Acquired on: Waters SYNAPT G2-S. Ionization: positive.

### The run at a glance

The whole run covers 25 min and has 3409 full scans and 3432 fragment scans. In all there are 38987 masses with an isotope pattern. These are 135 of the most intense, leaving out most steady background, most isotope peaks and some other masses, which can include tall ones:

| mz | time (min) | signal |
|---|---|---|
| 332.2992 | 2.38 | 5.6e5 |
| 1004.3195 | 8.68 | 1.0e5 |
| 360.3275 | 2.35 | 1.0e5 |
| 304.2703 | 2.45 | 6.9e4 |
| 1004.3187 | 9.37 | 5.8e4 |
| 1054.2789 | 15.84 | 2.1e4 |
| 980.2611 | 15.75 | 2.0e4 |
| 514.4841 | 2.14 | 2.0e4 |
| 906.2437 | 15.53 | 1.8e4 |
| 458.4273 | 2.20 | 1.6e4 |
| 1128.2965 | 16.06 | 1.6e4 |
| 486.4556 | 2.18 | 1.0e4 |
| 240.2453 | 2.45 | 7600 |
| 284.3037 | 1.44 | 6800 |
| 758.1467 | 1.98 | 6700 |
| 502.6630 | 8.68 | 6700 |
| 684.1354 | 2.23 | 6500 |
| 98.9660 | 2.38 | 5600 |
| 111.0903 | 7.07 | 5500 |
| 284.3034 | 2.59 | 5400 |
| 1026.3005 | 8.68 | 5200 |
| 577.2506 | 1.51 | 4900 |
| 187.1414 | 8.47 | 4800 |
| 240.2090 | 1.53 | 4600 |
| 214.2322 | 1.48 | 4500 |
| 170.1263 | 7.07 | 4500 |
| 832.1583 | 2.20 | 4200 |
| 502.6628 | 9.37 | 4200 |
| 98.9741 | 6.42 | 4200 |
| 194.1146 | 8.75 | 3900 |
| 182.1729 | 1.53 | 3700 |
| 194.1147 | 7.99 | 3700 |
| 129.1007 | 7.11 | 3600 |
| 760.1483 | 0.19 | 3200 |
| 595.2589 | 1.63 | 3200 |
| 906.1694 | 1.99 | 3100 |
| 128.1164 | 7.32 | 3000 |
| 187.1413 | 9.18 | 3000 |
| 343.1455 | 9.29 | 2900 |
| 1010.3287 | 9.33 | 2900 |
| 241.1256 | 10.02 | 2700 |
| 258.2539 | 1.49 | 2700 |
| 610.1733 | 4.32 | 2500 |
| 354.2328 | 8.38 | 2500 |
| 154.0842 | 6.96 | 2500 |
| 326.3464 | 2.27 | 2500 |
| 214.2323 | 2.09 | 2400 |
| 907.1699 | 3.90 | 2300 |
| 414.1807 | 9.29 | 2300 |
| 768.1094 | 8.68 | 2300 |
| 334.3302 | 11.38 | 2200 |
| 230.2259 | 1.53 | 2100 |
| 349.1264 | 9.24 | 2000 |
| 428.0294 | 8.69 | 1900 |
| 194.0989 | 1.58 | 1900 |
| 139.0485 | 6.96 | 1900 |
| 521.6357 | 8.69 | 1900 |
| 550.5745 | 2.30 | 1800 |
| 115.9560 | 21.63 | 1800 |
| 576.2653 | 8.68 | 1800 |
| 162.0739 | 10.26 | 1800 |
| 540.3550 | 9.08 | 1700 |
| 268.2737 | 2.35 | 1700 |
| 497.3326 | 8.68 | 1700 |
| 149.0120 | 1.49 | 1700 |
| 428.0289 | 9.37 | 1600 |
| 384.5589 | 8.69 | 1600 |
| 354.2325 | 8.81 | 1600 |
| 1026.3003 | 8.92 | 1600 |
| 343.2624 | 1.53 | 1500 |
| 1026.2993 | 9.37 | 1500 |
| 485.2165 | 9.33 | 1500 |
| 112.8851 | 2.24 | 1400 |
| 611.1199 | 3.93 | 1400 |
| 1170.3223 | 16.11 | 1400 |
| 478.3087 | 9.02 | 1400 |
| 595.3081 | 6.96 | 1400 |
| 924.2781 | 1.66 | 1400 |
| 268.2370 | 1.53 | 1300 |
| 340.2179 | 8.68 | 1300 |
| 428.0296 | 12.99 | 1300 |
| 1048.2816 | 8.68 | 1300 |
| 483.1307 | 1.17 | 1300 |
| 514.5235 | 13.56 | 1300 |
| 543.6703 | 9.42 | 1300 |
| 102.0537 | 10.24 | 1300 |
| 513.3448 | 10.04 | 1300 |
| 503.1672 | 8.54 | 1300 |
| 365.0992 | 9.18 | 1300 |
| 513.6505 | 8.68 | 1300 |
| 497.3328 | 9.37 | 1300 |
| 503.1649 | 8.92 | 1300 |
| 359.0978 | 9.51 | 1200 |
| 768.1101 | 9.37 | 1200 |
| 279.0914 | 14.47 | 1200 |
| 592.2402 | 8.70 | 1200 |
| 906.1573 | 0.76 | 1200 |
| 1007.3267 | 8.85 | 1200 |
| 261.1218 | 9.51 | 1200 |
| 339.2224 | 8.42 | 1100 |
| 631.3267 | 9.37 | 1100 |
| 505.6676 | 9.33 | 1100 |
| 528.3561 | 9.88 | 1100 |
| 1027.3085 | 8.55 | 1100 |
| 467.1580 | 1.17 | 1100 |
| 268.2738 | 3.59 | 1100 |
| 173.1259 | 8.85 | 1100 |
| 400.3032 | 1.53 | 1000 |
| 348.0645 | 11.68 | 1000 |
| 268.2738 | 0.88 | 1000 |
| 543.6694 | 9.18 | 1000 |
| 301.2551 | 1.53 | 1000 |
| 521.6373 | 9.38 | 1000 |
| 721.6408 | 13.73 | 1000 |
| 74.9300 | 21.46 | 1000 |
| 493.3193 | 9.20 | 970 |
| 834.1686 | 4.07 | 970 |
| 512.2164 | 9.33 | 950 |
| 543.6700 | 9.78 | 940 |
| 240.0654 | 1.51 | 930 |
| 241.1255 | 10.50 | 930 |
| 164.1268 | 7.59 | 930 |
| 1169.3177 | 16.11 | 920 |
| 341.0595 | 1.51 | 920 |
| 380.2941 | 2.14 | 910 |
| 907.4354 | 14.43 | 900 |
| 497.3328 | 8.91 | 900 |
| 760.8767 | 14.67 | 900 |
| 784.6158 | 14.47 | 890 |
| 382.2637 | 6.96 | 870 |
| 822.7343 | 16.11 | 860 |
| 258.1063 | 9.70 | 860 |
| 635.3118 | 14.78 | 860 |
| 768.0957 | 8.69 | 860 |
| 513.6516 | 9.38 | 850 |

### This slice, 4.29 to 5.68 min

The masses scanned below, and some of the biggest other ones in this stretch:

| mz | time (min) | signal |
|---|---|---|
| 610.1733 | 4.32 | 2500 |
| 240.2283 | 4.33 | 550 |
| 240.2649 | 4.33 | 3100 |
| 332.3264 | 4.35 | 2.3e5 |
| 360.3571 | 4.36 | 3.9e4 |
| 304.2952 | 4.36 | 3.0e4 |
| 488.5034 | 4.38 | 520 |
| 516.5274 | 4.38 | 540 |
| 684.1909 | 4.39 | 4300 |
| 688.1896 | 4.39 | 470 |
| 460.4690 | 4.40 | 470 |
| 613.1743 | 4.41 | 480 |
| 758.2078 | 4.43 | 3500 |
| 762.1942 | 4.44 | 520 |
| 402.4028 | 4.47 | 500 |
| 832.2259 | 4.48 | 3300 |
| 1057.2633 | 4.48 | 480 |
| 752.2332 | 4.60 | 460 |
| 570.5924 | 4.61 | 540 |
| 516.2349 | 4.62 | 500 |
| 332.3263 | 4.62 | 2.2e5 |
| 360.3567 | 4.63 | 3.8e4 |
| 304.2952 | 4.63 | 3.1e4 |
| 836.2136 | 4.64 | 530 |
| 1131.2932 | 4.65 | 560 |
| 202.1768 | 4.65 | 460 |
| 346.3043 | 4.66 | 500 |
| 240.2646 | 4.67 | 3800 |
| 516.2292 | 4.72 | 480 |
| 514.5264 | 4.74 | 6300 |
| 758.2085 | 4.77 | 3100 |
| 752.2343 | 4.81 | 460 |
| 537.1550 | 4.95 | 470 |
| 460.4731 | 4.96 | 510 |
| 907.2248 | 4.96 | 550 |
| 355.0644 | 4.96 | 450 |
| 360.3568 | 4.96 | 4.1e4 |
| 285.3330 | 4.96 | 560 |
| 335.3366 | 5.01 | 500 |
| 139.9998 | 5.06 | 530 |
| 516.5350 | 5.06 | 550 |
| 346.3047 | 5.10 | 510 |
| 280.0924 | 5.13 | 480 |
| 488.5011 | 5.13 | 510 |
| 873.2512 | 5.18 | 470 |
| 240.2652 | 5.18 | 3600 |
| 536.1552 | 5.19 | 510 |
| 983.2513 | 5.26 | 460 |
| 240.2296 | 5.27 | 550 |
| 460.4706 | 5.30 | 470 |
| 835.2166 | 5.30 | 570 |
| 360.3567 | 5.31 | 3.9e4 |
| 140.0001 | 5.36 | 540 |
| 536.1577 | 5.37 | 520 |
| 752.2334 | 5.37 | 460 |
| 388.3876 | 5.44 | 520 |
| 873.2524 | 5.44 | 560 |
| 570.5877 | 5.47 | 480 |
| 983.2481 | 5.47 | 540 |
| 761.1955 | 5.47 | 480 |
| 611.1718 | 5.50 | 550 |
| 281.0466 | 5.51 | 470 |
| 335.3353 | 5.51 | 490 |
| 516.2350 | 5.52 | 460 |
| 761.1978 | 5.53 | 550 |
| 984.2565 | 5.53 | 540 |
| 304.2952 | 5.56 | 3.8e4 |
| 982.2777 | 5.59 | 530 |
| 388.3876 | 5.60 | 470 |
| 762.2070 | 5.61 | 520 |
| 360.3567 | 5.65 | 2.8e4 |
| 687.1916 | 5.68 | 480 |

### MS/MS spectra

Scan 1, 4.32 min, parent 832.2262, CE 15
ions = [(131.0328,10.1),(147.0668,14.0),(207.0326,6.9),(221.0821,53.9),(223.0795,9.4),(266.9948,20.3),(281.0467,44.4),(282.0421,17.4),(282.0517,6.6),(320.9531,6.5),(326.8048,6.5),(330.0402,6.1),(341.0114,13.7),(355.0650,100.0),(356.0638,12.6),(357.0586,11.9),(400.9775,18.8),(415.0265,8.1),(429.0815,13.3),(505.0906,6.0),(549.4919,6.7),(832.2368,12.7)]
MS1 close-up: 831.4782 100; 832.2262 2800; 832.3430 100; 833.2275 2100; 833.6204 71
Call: Reads as siloxane background ion. (p = 0.95)

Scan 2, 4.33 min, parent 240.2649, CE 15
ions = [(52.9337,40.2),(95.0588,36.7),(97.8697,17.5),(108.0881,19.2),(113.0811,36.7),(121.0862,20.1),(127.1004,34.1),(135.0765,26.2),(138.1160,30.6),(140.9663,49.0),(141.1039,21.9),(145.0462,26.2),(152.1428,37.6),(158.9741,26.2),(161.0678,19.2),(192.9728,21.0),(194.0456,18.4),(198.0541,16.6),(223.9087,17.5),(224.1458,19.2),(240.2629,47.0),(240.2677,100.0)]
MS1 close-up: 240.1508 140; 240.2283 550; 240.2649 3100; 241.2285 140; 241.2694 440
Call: Ion formula C16H34N+; adduct and structure open. May be an in-source fragment. Some main peaks are unassigned, so the spectrum may be mixed.

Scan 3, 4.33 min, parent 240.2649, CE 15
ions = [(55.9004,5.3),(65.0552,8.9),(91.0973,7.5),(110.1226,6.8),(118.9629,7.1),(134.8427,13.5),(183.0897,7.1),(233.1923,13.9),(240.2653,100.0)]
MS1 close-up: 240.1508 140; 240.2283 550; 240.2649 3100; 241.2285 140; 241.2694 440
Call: Ion formula C16H34N+; adduct and structure open. May be an in-source fragment.

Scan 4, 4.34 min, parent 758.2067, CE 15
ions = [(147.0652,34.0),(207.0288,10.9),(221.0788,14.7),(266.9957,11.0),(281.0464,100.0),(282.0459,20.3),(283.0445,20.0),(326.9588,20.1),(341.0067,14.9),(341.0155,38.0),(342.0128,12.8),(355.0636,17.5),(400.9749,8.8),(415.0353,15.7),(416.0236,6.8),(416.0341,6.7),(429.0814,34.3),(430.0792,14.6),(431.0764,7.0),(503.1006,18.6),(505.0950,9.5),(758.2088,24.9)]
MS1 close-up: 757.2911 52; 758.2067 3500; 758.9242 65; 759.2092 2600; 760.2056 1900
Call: Formula candidates: C39H36NO15+ 0.12. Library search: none.

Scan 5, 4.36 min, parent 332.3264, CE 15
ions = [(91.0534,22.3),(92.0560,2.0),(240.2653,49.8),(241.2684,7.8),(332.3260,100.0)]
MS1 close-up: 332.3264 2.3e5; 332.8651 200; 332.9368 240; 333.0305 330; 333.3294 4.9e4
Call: Benzyl-dimethyl-tetradecylammonium, CCCCCCCCCCCCCC[N+](C)(C)Cc1ccccc1 or a close isomer (C23H42N, [M]+). (p = 0.90). Class: Benzene and substituted derivatives. This scan alone may not settle the call.
Peaks:
  91.0534 C7H7+
  240.2653 C16H34N+ loss of C7H8
  332.3260 precursor

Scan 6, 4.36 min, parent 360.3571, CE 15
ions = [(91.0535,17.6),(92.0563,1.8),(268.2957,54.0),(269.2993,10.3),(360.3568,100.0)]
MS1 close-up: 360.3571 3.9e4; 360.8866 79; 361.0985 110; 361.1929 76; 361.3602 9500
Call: Cetalkonium, CCCCCCCCCCCCCCCC[N+](C)(C)Cc1ccccc1 or a close isomer (C25H46N, [M]+). (p = 0.96). Class: Benzene and substituted derivatives.
Peaks:
  91.0535 C7H7+
  268.2957 C18H38N+ loss of C7H8
  360.3568 precursor
Possible structures for C25H46N [M]+ (probability):
  0.48 Cetalkonium, CCCCCCCCCCCCCCCC[N+](C)(C)Cc1ccccc1
  0.52 something else

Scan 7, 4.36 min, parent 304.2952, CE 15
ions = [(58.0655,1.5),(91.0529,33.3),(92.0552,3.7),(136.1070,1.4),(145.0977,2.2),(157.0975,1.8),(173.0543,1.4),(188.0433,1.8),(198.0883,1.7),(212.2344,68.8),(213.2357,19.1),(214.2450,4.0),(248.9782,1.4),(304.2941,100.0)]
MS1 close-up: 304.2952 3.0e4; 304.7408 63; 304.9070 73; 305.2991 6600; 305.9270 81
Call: Formula candidates: C16H38N3O2+ 0.23. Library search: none.

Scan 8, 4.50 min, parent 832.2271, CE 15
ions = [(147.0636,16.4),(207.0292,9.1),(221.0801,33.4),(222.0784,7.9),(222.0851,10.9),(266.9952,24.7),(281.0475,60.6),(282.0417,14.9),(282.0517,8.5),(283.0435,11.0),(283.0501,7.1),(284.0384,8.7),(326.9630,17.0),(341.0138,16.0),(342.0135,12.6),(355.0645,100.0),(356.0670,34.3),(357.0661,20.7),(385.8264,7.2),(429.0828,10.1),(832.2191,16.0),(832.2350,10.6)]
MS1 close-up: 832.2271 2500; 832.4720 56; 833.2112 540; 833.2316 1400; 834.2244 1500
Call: Reads as siloxane background ion. (p = 0.95)

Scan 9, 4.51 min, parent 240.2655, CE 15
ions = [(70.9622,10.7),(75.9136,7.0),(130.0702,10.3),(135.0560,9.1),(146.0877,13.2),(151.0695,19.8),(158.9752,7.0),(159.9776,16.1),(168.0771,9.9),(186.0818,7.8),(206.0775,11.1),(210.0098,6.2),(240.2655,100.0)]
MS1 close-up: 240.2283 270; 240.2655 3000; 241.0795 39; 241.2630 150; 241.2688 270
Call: Ion formula C16H34N+; adduct and structure open. May be an in-source fragment.

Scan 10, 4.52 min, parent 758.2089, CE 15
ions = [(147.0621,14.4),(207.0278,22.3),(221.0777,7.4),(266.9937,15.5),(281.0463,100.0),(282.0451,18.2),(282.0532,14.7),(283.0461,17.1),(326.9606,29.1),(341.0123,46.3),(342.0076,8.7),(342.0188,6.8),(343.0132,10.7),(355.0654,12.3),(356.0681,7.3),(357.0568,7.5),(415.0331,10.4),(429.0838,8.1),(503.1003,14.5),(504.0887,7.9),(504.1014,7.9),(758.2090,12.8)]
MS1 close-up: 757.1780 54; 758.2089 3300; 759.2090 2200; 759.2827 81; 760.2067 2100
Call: Reads as siloxane background ion. (p = 0.95)

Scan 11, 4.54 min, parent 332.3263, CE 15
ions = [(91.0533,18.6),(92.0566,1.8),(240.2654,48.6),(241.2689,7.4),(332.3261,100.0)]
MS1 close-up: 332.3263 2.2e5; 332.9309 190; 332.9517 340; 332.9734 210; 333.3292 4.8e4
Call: Likely Benzyl-dimethyl-tetradecylammonium, CCCCCCCCCCCCCC[N+](C)(C)Cc1ccccc1 or a close isomer (C23H42N, [M]+). (p = 0.89). Class: Benzene and substituted derivatives. This scan alone may not settle the call.
Peaks:
  91.0533 C7H7+
  240.2654 C16H34N+ loss of C7H8
  332.3261 precursor

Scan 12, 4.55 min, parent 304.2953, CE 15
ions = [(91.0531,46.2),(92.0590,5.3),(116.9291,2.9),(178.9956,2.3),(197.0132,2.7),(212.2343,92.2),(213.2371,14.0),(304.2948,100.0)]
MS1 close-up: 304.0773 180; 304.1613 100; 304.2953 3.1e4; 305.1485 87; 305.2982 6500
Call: Benzododecinium, CCCCCCCCCCCC[N+](C)(C)Cc1ccccc1 or a close isomer (C21H38N, [M]+). (p = 0.95). Class: Benzene and substituted derivatives.
Peaks:
  91.0531 C7H7+
  212.2343 C14H30N+ loss of C7H8
Possible structures for C21H38N [M]+ (probability):
  0.48 Benzododecinium, CCCCCCCCCCCC[N+](C)(C)Cc1ccccc1
  0.52 something else

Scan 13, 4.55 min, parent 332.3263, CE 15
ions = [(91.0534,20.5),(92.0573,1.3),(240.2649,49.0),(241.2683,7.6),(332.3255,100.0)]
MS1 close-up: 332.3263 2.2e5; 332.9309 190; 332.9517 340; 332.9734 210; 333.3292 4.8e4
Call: Benzyl-dimethyl-tetradecylammonium, CCCCCCCCCCCCCC[N+](C)(C)Cc1ccccc1 or a close isomer (C23H42N, [M]+). (p = 0.90). Class: Benzene and substituted derivatives. This scan alone may not settle the call.
Peaks:
  91.0534 C7H7+
  240.2649 C16H34N+ loss of C7H8

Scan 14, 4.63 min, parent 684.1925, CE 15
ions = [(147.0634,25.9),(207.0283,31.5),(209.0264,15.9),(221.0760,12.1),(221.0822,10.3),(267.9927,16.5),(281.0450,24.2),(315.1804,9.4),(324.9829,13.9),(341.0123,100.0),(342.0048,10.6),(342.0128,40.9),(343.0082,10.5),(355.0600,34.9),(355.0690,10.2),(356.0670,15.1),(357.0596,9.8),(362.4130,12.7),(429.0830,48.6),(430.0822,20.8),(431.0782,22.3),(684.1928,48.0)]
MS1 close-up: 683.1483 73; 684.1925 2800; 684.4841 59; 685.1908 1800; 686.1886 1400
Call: Reads as siloxane background ion. This scan alone may not settle the call. (p = 0.89)

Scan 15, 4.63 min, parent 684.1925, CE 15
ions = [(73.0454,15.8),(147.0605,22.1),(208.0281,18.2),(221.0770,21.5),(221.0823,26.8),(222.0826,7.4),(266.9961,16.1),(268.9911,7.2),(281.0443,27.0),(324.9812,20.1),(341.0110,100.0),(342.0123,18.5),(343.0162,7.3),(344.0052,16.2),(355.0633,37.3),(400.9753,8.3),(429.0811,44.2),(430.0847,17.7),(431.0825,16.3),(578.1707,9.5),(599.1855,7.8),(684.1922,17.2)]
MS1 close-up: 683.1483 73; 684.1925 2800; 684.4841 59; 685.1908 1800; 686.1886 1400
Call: Reads as siloxane background ion. This scan alone may not settle the call. (p = 0.89)

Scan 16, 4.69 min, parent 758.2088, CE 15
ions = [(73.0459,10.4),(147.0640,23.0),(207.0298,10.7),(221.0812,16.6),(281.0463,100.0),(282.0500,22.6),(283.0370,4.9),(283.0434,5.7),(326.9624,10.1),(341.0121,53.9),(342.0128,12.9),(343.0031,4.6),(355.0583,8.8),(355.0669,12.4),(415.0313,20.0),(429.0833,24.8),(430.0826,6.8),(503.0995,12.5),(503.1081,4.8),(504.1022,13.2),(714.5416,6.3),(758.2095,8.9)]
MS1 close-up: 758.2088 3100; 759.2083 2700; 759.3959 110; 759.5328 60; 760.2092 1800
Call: Formula candidates: C39H36NO15+ 0.13. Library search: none.

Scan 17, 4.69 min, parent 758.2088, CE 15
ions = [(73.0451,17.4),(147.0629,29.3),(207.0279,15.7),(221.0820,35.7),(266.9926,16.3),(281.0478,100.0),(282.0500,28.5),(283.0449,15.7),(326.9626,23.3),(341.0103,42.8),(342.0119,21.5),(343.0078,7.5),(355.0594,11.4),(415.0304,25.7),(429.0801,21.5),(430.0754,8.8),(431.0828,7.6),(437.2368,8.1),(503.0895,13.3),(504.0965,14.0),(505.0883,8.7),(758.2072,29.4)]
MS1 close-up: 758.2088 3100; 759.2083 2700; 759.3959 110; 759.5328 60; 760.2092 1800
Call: Reads as siloxane background ion. (p = 0.95)

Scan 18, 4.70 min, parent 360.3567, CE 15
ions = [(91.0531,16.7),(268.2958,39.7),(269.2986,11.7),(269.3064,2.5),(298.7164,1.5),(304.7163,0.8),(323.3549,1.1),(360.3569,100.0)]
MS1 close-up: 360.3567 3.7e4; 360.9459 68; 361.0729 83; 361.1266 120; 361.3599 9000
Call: Cetalkonium, CCCCCCCCCCCCCCCC[N+](C)(C)Cc1ccccc1 or a close isomer (C25H46N, [M]+). (p = 0.95). Class: Benzene and substituted derivatives.
Peaks:
  91.0531 C7H7+
  268.2958 C18H38N+ loss of C7H8
  360.3569 precursor
Possible structures for C25H46N [M]+ (probability):
  0.48 Cetalkonium, CCCCCCCCCCCCCCCC[N+](C)(C)Cc1ccccc1
  0.52 something else

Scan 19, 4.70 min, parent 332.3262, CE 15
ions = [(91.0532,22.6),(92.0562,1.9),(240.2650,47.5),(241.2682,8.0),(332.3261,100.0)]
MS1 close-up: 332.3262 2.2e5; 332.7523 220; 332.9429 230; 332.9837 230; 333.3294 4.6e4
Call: Likely Benzyl-dimethyl-tetradecylammonium, CCCCCCCCCCCCCC[N+](C)(C)Cc1ccccc1 or a close isomer (C23H42N, [M]+). (p = 0.90). Class: Benzene and substituted derivatives. This scan alone may not settle the call.
Peaks:
  91.0532 C7H7+
  240.2650 C16H34N+ loss of C7H8
  332.3261 precursor

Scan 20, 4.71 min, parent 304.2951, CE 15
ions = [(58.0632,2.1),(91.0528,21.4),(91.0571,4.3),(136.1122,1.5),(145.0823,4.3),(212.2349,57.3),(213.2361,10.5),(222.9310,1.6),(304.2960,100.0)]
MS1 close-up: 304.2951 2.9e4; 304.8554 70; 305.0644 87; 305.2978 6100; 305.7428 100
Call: Formula candidates: C16H38N3O2+ 0.29. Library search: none.

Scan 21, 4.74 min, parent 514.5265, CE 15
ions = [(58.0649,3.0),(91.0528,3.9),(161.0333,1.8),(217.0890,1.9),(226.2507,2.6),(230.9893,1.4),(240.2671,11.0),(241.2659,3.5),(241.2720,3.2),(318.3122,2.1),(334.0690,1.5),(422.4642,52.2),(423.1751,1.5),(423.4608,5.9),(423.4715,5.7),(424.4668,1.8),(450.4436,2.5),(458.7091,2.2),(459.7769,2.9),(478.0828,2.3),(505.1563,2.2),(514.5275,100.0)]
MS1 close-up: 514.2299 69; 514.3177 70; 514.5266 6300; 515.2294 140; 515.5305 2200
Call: Neutral losses: C3H9NO2 to 423.4608. No confident formula. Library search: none.

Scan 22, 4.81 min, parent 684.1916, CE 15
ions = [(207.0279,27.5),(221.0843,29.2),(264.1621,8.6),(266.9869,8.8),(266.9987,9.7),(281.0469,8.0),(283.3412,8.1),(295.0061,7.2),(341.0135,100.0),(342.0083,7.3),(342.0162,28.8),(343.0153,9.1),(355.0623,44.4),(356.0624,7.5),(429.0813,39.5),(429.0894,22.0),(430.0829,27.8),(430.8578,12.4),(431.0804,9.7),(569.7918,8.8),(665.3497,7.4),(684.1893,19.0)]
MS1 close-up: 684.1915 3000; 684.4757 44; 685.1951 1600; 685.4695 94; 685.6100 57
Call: Formula candidates: C33H34NO15+ 0.17. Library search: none.

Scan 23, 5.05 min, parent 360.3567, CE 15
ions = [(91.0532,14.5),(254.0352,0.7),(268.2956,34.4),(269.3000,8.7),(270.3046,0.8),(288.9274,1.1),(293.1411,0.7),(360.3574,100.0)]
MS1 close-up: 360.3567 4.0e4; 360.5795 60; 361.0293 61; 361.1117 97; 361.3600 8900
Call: Cetalkonium, CCCCCCCCCCCCCCCC[N+](C)(C)Cc1ccccc1 or a close isomer (C25H46N, [M]+). (p = 0.96). Class: Benzene and substituted derivatives.
Peaks:
  91.0532 C7H7+
  268.2956 C18H38N+ loss of C7H8
  360.3574 precursor
Possible structures for C25H46N [M]+ (probability):
  0.48 Cetalkonium, CCCCCCCCCCCCCCCC[N+](C)(C)Cc1ccccc1
  0.52 something else

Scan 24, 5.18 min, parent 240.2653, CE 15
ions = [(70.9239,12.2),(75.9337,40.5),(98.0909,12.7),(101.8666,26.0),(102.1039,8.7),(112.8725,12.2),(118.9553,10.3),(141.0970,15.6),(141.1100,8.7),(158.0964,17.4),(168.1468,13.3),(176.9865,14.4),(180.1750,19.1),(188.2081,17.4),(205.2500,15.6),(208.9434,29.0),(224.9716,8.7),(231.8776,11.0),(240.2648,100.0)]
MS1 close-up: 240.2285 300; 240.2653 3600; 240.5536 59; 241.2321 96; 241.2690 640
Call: Ion formula probably C16H34N+. May be an in-source fragment. Some main peaks are unassigned, so the spectrum may be mixed.

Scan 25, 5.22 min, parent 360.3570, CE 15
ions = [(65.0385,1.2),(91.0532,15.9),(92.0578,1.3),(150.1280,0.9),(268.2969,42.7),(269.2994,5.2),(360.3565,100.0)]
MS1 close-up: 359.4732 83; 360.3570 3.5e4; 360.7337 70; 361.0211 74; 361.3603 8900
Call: Cetalkonium, CCCCCCCCCCCCCCCC[N+](C)(C)Cc1ccccc1 or a close isomer (C25H46N, [M]+). (p = 0.96). Class: Benzene and substituted derivatives.
Peaks:
  91.0532 C7H7+
  268.2969 C18H38N+ loss of C7H8
Possible structures for C25H46N [M]+ (probability):
  0.48 Cetalkonium, CCCCCCCCCCCCCCCC[N+](C)(C)Cc1ccccc1
  0.52 something else

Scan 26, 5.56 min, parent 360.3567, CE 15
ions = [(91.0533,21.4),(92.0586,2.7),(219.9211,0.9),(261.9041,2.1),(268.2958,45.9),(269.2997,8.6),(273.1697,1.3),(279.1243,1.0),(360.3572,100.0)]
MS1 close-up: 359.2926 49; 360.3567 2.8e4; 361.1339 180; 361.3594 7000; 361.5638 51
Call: Cetalkonium, CCCCCCCCCCCCCCCC[N+](C)(C)Cc1ccccc1 or a close isomer (C25H46N, [M]+). (p = 0.96). Class: Benzene and substituted derivatives.
Peaks:
  91.0533 C7H7+
  268.2958 C18H38N+ loss of C7H8
  360.3572 precursor
Possible structures for C25H46N [M]+ (probability):
  0.48 Cetalkonium, CCCCCCCCCCCCCCCC[N+](C)(C)Cc1ccccc1
  0.52 something else

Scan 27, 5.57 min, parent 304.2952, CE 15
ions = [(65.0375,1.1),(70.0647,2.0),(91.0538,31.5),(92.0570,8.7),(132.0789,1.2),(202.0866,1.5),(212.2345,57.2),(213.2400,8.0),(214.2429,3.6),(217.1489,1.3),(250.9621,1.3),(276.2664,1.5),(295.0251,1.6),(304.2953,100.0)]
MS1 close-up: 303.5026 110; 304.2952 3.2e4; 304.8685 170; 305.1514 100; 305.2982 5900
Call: Benzododecinium, CCCCCCCCCCCC[N+](C)(C)Cc1ccccc1 or a close isomer (C21H38N, [M]+). (p = 0.94). Class: Benzene and substituted derivatives.
Peaks:
  91.0538 C7H7+
  212.2345 C14H30N+ loss of C7H8
  304.2953 precursor
Possible structures for C21H38N [M]+ (probability):
  0.47 Benzododecinium, CCCCCCCCCCCC[N+](C)(C)Cc1ccccc1
  0.53 something else

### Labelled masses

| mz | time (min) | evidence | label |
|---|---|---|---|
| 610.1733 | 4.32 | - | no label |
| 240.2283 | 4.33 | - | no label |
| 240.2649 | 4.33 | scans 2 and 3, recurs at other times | probably C16H34N+ (the spectrum may be mixed) (perhaps background, or a peak's tail) |
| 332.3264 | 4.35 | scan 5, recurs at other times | likely Benzyl-dimethyl-tetradecylammonium or an isomer, C23H42N [M]+, usually a lab contaminant (perhaps background, or a peak's tail) |
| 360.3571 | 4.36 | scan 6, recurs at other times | Cetalkonium or an isomer, C25H46N [M]+, usually a lab contaminant (perhaps background, or a peak's tail) |
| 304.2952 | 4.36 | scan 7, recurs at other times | no label (perhaps background, or a peak's tail) |
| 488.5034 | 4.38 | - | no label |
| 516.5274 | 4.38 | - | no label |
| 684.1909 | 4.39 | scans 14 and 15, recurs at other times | probably a siloxane background ion (perhaps background, or a peak's tail) |
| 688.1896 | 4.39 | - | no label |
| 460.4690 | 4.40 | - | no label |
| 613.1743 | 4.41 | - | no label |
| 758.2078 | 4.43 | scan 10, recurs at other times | probably a siloxane background ion (perhaps background, or a peak's tail) |
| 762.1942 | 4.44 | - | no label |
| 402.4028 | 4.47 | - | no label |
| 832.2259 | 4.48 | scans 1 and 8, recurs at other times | probably a siloxane background ion (perhaps background, or a peak's tail) |
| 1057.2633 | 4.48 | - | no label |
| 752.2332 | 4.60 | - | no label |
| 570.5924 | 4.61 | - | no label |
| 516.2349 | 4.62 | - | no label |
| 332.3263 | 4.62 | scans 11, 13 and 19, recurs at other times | likely Benzyl-dimethyl-tetradecylammonium or an isomer, C23H42N [M]+, usually a lab contaminant (perhaps background, or a peak's tail) |
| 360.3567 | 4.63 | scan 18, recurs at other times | Cetalkonium or an isomer, C25H46N [M]+, usually a lab contaminant (perhaps background, or a peak's tail) |
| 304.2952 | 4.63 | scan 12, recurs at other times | Benzododecinium or an isomer, C21H38N [M]+, usually a lab contaminant (perhaps background, or a peak's tail) |
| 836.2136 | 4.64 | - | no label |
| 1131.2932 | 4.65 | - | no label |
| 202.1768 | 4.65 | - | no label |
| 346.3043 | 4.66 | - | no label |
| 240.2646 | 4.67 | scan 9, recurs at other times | probably C16H34N+ (perhaps background, or a peak's tail) |
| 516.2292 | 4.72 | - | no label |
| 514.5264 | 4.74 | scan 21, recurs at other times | no label (perhaps background, or a peak's tail) |
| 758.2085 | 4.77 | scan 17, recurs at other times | probably a siloxane background ion (perhaps background, or a peak's tail) |
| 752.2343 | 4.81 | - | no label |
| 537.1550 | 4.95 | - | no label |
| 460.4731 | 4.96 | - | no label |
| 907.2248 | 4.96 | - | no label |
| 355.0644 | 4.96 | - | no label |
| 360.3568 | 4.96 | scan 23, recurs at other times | Cetalkonium or an isomer, C25H46N [M]+, usually a lab contaminant (perhaps background, or a peak's tail) |
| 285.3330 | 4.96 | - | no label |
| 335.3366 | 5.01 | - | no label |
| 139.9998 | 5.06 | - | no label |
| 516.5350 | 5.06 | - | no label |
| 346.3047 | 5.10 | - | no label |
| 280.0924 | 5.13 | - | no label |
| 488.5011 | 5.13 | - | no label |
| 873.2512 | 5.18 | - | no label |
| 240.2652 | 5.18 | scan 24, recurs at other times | tentatively C16H34N+ (the spectrum may be mixed) (perhaps background, or a peak's tail) |
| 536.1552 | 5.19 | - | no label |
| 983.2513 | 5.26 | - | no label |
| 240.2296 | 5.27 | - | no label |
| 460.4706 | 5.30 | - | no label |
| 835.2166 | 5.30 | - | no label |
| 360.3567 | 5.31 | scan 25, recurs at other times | Cetalkonium or an isomer, C25H46N [M]+, usually a lab contaminant (perhaps background, or a peak's tail) |
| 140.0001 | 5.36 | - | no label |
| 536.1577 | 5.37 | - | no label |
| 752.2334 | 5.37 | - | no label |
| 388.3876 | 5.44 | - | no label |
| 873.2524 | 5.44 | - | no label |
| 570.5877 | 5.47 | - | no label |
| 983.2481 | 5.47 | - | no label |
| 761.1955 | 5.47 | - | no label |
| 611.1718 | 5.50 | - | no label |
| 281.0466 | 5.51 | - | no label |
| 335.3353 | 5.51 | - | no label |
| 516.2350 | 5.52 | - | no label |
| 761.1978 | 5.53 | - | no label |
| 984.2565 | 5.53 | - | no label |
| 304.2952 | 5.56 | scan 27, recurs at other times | Benzododecinium or an isomer, C21H38N [M]+, usually a lab contaminant (perhaps background, or a peak's tail) |
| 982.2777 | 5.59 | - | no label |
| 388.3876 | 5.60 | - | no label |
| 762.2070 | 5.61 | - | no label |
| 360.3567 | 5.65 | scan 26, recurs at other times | Cetalkonium or an isomer, C25H46N [M]+, usually a lab contaminant (perhaps background, or a peak's tail) |
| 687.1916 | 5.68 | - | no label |